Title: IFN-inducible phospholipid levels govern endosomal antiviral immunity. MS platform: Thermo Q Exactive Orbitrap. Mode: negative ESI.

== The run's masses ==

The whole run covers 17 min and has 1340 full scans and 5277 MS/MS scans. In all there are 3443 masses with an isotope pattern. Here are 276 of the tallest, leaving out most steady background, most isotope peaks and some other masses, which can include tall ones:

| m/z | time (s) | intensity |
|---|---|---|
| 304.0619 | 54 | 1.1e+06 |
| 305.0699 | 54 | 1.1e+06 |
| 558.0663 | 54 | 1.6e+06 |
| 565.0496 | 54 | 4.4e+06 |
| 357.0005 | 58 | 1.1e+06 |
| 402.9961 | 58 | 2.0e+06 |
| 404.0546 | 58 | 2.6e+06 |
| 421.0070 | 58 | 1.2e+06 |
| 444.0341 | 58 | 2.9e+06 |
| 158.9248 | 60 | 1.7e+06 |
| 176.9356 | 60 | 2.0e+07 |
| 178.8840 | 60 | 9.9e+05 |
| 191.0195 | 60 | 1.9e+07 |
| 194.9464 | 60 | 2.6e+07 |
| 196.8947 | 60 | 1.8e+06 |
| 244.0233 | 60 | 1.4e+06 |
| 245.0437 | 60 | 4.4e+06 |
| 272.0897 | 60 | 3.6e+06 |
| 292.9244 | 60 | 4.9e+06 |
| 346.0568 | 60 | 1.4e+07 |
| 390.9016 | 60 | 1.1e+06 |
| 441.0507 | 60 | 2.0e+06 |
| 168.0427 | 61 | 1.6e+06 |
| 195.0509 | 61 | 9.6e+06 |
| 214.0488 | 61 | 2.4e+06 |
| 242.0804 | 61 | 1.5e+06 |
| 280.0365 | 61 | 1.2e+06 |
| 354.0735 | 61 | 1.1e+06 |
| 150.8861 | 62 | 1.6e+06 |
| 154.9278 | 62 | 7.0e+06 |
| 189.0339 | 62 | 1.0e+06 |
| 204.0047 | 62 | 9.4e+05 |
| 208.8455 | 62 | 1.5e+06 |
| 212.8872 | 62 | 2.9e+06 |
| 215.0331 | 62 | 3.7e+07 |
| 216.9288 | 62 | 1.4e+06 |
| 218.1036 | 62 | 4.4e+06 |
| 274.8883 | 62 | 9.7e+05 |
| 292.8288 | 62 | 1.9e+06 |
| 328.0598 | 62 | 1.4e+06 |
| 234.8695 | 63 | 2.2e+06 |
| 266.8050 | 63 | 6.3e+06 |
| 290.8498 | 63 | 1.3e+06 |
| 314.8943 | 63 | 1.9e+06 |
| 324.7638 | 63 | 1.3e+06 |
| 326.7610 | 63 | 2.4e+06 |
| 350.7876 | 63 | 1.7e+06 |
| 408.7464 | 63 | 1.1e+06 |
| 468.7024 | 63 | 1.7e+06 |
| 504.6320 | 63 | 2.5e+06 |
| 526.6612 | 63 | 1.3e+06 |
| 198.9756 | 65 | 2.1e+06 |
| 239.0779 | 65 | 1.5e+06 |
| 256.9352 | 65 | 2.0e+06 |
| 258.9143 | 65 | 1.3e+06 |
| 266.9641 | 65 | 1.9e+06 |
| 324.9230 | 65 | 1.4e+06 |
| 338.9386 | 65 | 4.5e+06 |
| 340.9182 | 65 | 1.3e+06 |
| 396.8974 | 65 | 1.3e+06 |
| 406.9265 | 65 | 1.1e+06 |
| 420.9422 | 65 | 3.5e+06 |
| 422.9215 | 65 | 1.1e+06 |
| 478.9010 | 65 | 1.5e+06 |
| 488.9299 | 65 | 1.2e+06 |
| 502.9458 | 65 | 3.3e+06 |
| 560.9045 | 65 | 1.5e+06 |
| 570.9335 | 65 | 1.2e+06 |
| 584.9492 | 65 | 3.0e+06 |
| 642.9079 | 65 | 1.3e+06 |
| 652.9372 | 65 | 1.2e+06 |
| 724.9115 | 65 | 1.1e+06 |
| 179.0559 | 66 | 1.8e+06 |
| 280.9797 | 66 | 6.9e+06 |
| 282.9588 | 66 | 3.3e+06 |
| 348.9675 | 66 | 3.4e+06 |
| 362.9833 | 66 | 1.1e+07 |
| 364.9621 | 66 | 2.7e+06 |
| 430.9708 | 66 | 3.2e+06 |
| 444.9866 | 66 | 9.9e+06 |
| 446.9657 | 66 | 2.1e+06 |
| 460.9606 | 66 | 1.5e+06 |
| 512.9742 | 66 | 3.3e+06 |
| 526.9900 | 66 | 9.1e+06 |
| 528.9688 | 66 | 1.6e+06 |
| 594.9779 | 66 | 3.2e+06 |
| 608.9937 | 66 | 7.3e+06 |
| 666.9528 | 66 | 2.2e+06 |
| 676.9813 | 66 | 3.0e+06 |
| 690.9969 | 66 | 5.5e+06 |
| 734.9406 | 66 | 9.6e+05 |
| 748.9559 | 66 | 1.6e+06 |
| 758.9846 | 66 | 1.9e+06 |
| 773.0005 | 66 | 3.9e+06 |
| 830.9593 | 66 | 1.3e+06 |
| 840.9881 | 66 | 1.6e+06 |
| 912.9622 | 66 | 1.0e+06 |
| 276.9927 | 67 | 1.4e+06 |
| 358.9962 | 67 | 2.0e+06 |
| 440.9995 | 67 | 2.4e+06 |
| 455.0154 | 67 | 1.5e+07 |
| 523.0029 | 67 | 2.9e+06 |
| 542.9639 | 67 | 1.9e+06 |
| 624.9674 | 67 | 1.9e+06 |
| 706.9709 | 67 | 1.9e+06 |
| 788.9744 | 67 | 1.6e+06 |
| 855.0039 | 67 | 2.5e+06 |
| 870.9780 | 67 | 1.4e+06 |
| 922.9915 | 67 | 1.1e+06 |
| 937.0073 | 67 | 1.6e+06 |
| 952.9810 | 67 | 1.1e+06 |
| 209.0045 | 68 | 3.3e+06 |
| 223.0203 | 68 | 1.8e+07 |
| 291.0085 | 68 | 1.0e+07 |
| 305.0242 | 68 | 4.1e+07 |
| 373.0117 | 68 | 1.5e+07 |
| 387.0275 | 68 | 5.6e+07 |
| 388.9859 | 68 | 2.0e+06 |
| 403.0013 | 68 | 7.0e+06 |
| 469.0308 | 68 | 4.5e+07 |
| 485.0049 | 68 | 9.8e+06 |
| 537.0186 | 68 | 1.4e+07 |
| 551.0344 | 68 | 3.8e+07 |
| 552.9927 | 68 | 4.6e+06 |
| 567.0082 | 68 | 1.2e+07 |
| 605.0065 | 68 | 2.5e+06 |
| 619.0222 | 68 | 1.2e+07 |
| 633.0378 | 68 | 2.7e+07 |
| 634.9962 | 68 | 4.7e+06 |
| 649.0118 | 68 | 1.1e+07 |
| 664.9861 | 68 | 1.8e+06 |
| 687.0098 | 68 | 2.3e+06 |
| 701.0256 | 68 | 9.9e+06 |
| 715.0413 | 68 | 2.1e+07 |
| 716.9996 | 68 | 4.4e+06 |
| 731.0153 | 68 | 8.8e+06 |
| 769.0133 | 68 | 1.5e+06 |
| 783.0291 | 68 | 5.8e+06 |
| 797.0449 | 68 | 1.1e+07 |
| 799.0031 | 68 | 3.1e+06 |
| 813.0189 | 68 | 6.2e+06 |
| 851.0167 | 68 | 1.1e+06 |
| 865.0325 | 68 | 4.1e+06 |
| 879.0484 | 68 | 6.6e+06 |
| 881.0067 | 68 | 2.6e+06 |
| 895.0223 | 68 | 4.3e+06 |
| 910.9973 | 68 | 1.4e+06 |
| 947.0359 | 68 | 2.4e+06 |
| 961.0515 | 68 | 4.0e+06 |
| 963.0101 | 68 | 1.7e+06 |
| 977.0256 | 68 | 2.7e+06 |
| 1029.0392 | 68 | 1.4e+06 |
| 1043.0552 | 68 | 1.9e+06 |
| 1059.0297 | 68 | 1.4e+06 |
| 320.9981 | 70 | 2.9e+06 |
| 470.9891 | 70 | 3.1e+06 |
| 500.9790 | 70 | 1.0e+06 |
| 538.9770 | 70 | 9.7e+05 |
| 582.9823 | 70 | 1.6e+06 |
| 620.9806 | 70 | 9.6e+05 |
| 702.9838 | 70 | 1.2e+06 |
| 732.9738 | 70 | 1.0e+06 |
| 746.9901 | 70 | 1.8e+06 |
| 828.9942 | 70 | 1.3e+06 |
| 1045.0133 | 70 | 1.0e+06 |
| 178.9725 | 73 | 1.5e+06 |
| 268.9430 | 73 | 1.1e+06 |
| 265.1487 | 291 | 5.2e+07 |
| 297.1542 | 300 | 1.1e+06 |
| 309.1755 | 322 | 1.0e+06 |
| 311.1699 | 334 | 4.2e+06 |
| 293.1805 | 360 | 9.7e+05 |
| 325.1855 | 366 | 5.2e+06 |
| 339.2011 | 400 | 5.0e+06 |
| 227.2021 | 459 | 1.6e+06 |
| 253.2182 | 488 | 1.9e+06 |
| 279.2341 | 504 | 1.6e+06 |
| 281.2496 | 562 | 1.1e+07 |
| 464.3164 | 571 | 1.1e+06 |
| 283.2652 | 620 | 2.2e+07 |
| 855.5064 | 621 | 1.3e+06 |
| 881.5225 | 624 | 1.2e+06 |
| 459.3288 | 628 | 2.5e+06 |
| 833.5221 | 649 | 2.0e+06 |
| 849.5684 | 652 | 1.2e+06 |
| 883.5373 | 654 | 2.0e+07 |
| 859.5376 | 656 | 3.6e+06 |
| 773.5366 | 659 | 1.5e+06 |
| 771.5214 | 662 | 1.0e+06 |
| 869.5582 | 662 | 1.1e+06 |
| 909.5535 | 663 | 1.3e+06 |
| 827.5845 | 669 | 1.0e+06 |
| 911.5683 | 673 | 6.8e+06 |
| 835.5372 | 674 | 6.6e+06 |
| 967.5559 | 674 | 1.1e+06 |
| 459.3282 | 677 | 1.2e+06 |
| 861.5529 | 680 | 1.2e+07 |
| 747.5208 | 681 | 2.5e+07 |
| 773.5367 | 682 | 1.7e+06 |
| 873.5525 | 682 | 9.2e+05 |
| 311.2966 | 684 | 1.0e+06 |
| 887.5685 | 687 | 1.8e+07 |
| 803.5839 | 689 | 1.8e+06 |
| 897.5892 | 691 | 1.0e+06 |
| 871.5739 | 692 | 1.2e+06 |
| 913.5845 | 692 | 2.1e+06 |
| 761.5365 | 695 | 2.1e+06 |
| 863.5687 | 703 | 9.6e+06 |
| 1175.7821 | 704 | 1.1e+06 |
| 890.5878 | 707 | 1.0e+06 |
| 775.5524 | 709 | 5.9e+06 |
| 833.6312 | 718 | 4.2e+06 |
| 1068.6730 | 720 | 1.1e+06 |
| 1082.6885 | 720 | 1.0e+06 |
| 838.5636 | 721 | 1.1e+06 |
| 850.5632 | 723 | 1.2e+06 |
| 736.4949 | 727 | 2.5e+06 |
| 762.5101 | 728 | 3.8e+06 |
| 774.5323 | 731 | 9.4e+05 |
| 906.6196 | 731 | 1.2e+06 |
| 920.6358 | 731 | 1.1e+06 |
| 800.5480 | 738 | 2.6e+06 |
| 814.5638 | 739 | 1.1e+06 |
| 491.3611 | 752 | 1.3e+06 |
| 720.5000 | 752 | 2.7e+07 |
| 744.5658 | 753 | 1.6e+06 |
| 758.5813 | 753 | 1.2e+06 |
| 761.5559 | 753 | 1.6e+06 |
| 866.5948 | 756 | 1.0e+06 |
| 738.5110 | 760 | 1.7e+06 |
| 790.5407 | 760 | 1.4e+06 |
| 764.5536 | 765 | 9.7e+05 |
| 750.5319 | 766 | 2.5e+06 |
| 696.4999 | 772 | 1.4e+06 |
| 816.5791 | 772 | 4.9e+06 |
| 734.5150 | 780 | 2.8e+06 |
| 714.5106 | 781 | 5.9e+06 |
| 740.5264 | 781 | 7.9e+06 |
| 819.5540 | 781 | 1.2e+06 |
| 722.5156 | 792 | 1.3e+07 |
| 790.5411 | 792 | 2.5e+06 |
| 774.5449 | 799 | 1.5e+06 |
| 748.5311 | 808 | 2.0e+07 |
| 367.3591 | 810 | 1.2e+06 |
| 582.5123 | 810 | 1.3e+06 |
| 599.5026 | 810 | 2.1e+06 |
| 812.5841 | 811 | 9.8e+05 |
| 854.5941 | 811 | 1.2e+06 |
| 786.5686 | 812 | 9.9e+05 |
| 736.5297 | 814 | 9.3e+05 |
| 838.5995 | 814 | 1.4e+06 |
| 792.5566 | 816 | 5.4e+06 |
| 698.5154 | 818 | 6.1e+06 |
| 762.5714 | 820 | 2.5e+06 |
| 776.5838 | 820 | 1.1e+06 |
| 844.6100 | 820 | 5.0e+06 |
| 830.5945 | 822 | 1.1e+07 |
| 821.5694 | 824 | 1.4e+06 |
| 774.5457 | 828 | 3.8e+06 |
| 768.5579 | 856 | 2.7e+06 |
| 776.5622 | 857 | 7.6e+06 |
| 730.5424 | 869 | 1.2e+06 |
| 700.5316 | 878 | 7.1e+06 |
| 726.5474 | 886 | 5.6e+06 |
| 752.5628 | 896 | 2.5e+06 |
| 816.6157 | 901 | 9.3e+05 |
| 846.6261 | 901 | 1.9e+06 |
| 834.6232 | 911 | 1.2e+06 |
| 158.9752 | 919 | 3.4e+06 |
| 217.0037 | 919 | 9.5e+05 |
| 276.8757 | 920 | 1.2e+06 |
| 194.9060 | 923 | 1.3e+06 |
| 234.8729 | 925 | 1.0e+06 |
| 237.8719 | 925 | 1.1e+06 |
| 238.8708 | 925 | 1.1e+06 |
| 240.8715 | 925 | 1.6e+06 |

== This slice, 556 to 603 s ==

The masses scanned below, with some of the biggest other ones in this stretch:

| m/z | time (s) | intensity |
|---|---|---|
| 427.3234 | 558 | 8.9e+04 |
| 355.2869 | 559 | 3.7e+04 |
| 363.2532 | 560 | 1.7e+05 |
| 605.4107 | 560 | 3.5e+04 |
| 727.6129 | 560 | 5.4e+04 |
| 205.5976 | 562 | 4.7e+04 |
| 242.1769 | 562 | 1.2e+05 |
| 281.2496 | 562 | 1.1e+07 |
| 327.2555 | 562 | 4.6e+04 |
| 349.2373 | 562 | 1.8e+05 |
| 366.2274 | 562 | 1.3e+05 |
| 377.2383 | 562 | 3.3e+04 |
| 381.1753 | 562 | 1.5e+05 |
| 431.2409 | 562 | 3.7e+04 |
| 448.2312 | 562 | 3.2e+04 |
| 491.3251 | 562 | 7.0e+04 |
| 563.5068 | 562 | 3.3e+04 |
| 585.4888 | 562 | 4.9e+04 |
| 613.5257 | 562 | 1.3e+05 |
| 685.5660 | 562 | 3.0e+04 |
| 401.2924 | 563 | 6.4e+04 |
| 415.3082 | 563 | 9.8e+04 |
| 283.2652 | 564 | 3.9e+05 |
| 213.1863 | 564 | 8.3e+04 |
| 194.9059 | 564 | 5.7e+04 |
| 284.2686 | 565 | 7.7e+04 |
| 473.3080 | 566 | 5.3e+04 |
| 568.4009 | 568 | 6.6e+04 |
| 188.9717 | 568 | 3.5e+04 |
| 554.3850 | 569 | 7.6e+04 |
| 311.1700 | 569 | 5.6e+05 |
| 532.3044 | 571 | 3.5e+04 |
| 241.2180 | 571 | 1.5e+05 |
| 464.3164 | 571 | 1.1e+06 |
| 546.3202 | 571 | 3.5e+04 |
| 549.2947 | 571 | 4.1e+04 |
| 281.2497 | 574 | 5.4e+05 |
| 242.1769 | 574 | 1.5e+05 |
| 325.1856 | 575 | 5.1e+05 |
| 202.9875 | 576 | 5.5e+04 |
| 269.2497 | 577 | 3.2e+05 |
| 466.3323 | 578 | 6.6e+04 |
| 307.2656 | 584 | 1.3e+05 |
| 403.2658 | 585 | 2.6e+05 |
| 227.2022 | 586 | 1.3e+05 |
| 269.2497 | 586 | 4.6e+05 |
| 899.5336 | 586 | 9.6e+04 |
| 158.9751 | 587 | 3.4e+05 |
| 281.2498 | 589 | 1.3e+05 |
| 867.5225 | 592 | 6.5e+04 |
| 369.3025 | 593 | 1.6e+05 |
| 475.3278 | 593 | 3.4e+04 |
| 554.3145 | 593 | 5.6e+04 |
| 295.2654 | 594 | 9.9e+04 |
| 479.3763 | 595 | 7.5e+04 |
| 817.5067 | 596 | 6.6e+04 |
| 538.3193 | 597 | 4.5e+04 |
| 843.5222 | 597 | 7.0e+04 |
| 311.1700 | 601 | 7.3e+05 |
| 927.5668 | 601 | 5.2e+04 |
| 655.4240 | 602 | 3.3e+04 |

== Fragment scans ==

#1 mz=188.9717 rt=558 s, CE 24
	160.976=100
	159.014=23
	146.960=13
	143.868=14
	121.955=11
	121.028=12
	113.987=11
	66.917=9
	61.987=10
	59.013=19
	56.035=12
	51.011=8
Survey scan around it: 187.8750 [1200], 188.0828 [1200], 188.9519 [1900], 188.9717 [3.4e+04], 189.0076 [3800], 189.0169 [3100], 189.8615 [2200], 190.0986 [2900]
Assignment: Losses from the precursor: CO to 160.976, C2H2O to 146.960. Formula: undetermined. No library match.

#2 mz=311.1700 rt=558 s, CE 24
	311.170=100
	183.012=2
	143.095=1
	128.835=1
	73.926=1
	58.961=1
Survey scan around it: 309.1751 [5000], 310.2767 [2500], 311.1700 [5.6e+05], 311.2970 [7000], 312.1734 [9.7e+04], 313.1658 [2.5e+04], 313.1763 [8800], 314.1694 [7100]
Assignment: Tentative composition C17H27O3S-. This scan alone may not settle the call.

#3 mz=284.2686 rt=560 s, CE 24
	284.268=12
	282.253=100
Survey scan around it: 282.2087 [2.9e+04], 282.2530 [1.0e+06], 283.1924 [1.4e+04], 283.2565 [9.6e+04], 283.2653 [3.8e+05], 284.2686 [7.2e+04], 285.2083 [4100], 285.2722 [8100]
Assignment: The ion is C18H35O2-. The selected precursor is its M+1 isotope peak.

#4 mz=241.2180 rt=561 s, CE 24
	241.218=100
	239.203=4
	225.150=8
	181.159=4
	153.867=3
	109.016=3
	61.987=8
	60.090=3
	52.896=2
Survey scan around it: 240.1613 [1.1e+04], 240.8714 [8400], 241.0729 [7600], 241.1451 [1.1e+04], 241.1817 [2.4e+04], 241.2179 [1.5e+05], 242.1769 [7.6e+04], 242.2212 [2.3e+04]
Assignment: Tentative composition C15H29O2-. This scan alone may not settle the call.

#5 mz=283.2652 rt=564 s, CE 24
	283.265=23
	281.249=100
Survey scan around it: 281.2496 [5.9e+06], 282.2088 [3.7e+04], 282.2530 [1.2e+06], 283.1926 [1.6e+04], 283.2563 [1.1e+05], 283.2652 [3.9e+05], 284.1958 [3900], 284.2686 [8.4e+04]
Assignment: The ion is C18H35O2-. This scan alone may not settle the call.

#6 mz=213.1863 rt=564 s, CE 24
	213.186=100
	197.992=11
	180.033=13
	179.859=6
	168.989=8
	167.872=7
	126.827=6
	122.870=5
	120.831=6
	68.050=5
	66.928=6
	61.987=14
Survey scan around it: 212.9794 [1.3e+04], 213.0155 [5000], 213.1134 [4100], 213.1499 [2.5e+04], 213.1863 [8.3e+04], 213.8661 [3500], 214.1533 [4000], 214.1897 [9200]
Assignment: Tentative composition C13H25O2-. This scan alone may not settle the call.

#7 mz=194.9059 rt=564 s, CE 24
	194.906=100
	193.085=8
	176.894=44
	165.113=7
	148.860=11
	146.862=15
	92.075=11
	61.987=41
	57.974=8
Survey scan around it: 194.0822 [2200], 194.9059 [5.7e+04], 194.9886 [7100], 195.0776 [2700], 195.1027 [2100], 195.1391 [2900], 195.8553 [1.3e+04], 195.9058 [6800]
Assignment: Likely inorganic or metal-containing ion.

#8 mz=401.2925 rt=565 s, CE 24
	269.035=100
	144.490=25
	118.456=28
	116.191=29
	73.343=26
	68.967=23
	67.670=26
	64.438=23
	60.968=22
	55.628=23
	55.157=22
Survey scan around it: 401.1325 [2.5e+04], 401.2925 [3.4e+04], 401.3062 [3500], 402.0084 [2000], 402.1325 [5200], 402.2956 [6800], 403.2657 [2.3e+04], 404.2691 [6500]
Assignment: Tentative composition C22H41O6-. Much of the strong signal is not assigned to this ion.

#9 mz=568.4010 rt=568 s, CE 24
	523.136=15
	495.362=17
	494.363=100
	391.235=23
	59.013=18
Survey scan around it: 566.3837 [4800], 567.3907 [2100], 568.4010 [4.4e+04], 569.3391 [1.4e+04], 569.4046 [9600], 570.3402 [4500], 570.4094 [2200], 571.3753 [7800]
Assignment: Tentative composition C28H59NO8P-.
Annotated peaks: 494.363 C25H53NO6P- (C3H6O2 lost)

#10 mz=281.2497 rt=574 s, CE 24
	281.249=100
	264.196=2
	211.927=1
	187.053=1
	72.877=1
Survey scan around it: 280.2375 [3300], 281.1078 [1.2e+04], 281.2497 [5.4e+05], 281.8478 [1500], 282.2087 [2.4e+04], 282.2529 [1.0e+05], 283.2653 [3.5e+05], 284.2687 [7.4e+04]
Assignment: The ion is C18H33O2-.

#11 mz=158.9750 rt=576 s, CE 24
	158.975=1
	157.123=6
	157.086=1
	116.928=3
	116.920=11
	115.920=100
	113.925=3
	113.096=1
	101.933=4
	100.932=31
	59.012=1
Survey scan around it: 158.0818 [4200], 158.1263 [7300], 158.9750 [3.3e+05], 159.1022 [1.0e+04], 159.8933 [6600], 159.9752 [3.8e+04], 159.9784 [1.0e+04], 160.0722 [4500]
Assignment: Likely inorganic or metal-containing ion.

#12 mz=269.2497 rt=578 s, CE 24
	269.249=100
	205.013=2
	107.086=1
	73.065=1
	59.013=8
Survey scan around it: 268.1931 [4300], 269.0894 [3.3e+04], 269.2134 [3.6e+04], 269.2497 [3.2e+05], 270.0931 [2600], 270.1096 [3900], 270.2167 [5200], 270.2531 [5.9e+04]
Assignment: The ion is C17H33O2-.

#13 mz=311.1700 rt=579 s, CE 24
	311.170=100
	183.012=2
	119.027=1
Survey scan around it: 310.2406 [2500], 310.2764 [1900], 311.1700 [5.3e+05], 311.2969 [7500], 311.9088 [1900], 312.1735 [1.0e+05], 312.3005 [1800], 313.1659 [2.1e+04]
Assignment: Tentative composition C17H27O3S-. This scan alone may not settle the call.
Annotated peaks: 183.012 C8H7O3S- | 311.170 precursor

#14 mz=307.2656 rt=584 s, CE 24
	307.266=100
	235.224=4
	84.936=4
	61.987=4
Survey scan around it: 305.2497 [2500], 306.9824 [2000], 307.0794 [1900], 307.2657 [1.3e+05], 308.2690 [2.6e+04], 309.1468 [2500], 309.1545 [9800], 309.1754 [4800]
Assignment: Tentative composition C20H35O2-.

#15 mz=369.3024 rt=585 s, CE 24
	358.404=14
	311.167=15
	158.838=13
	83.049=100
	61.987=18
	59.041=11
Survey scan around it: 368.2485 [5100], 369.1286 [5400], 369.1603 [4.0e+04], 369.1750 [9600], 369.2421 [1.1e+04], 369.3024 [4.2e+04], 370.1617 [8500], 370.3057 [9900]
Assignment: The ion is C22H41O4-. The spectrum may be mixed.

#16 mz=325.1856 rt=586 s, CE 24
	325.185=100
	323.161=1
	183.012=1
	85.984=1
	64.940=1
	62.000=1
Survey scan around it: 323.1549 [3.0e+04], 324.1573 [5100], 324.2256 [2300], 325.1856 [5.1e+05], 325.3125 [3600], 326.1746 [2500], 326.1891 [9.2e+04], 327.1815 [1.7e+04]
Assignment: Likely formula C18H30O3S ([M-H]-, ion C18H29O3S-). This scan alone may not settle the call.
Ranked candidates for C18H30O3S [M-H]-: 4-dodecan-3-ylbenzenesulfonic acid, CCCCCCCCCC(CC)c1ccc(S(=O)(=O)O)cc1 (15%) | 2-dodecylbenzenesulfonic acid, CCCCCCCCCCCCc1ccccc1S(=O)(=O)O (7%) | 4-dodecan-6-ylbenzenesulfonic acid, CCCCCCC(CCCCC)c1ccc(S(=O)(=O)O)cc1 (7%) | 4-dodecan-5-ylbenzenesulfonic acid, CCCCCCCC(CCCC)c1ccc(S(=O)(=O)O)cc1 (6%) | Dodecylbenzenesulfonic acid, CCCCCCCCCCCCc1ccc(S(=O)(=O)O)cc1 (5%) | something else (60%)
Annotated peaks: 183.012 C8H7O3S- | 325.185 precursor

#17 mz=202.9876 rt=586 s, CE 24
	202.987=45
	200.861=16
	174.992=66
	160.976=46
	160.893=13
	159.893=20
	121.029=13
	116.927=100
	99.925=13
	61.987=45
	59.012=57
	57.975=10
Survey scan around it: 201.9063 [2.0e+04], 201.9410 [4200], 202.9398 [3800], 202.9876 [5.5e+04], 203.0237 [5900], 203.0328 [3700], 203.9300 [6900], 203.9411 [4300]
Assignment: Losses from the precursor: CO to 174.992, C2H2O to 160.976. Formula: undetermined. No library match.

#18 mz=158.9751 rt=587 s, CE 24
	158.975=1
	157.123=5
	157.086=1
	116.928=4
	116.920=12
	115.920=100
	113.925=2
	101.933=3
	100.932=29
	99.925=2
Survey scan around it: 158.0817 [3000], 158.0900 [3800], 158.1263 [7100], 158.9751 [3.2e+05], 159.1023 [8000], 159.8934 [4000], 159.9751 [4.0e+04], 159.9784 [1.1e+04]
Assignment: Likely inorganic or metal-containing ion.

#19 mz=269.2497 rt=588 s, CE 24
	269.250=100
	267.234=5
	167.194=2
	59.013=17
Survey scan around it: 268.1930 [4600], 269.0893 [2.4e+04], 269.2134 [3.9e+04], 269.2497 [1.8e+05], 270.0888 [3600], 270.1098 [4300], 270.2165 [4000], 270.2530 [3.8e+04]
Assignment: Likely formula C17H34O2 ([M-H]-, ion C17H33O2-).

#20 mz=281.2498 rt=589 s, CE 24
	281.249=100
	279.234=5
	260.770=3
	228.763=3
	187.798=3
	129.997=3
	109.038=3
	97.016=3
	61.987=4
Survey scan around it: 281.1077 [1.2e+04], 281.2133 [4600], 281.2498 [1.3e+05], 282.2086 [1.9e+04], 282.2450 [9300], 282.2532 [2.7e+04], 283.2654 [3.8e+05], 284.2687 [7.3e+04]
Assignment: Tentative composition C18H33O2-.

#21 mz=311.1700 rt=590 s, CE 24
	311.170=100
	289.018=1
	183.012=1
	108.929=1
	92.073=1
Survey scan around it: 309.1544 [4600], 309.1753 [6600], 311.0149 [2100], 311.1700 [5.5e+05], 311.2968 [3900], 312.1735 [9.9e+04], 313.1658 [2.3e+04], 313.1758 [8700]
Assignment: Tentative composition C17H27O3S-. This scan alone may not settle the call.

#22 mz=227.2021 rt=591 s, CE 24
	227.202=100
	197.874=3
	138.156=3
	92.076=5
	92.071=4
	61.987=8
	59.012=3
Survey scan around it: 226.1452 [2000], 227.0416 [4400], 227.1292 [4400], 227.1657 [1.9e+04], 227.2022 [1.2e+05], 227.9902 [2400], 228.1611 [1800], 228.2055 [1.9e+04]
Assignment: Tentative composition C14H27O2-. This scan alone may not settle the call.

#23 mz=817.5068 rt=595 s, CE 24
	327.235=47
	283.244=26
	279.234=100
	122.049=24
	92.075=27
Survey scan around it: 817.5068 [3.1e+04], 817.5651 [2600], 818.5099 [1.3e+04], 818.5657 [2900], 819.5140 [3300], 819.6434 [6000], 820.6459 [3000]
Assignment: Tentative composition C46H74O10P-.
Annotated peaks: 279.234 C18H31O2- | 283.244 C21H31-

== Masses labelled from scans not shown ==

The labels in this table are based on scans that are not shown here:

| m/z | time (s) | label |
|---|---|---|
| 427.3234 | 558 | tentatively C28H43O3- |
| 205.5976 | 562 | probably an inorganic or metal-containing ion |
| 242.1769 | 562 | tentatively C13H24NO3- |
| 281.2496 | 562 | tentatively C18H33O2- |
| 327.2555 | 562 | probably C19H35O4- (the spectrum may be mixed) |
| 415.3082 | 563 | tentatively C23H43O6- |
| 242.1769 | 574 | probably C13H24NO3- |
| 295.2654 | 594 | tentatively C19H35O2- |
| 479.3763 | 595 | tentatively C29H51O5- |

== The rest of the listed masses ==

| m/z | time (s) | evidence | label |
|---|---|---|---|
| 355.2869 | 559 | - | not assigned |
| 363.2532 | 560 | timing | probably [M-H+CH3COONa]- of the molecule that gives 281.2496 (tentatively C18H34O2) |
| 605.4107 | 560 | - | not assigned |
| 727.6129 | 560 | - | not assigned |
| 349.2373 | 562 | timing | probably [M-H+HCOONa]- of the molecule that gives 281.2496 (tentatively C18H34O2) |
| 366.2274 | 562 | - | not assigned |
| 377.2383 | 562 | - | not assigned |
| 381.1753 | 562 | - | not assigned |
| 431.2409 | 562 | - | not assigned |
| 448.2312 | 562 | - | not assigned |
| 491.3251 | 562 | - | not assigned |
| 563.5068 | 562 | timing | probably [2M-H]- of the molecule that gives 281.2496 (tentatively C18H34O2) |
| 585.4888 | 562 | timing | probably [2M+Na-2H]- of the molecule that gives 281.2496 (tentatively C18H34O2) |
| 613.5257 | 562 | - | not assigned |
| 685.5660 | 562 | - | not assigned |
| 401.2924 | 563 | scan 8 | tentatively C22H41O6- (the spectrum may be mixed) |
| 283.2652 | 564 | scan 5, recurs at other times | probably C18H35O2- (perhaps background, or a peak's tail) |
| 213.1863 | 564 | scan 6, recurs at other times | tentatively C13H25O2- (perhaps background, or a peak's tail) |
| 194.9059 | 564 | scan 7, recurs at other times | probably an inorganic or metal-containing ion (perhaps background, or a peak's tail) |
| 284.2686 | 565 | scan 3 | perhaps an isotope peak of C18H35O2- |
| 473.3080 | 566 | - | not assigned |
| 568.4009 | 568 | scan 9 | tentatively C28H59NO8P- |
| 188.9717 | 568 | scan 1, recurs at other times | not assigned (perhaps background, or a peak's tail) |
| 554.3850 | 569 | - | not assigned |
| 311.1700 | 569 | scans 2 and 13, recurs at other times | tentatively C17H27O3S- (perhaps background, or a peak's tail) |
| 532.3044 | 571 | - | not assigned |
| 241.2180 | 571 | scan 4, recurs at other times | tentatively C15H29O2- (perhaps background, or a peak's tail) |
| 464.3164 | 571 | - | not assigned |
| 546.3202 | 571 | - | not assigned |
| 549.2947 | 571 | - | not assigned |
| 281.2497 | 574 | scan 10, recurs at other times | probably C18H33O2- (perhaps background, or a peak's tail) |
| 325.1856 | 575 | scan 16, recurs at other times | probably C18H30O3S [M-H]- (perhaps background, or a peak's tail) |
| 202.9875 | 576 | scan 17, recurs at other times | not assigned (perhaps background, or a peak's tail) |
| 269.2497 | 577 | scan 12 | probably C17H33O2- |
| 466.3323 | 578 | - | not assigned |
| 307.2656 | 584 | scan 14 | tentatively C20H35O2- |
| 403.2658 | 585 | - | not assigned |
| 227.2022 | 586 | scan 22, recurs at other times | tentatively C14H27O2- (perhaps background, or a peak's tail) |
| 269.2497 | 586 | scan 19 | probably C17H34O2 [M-H]- |
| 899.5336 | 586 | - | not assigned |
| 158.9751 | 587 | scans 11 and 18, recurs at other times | probably an inorganic or metal-containing ion (perhaps background, or a peak's tail) |
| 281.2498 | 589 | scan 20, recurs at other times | tentatively C18H33O2- (perhaps background, or a peak's tail) |
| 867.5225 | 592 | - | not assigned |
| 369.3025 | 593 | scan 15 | probably C22H41O4- (the spectrum may be mixed) |
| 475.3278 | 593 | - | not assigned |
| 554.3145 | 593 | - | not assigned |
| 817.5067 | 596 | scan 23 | tentatively C46H74O10P- |
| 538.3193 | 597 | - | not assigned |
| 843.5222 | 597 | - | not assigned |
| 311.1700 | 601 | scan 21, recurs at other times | tentatively C17H27O3S- (perhaps background, or a peak's tail) |
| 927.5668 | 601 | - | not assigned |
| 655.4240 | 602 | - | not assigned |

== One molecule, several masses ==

- At 562 s, 5 masses probably come from one molecule, C18H34O2: 281.2496 [M-H]-, 349.2373 [M-H+HCOONa]-, 363.2532 [M-H+CH3COONa]-, 563.5068 [2M-H]- and 585.4888 [2M+Na-2H]-.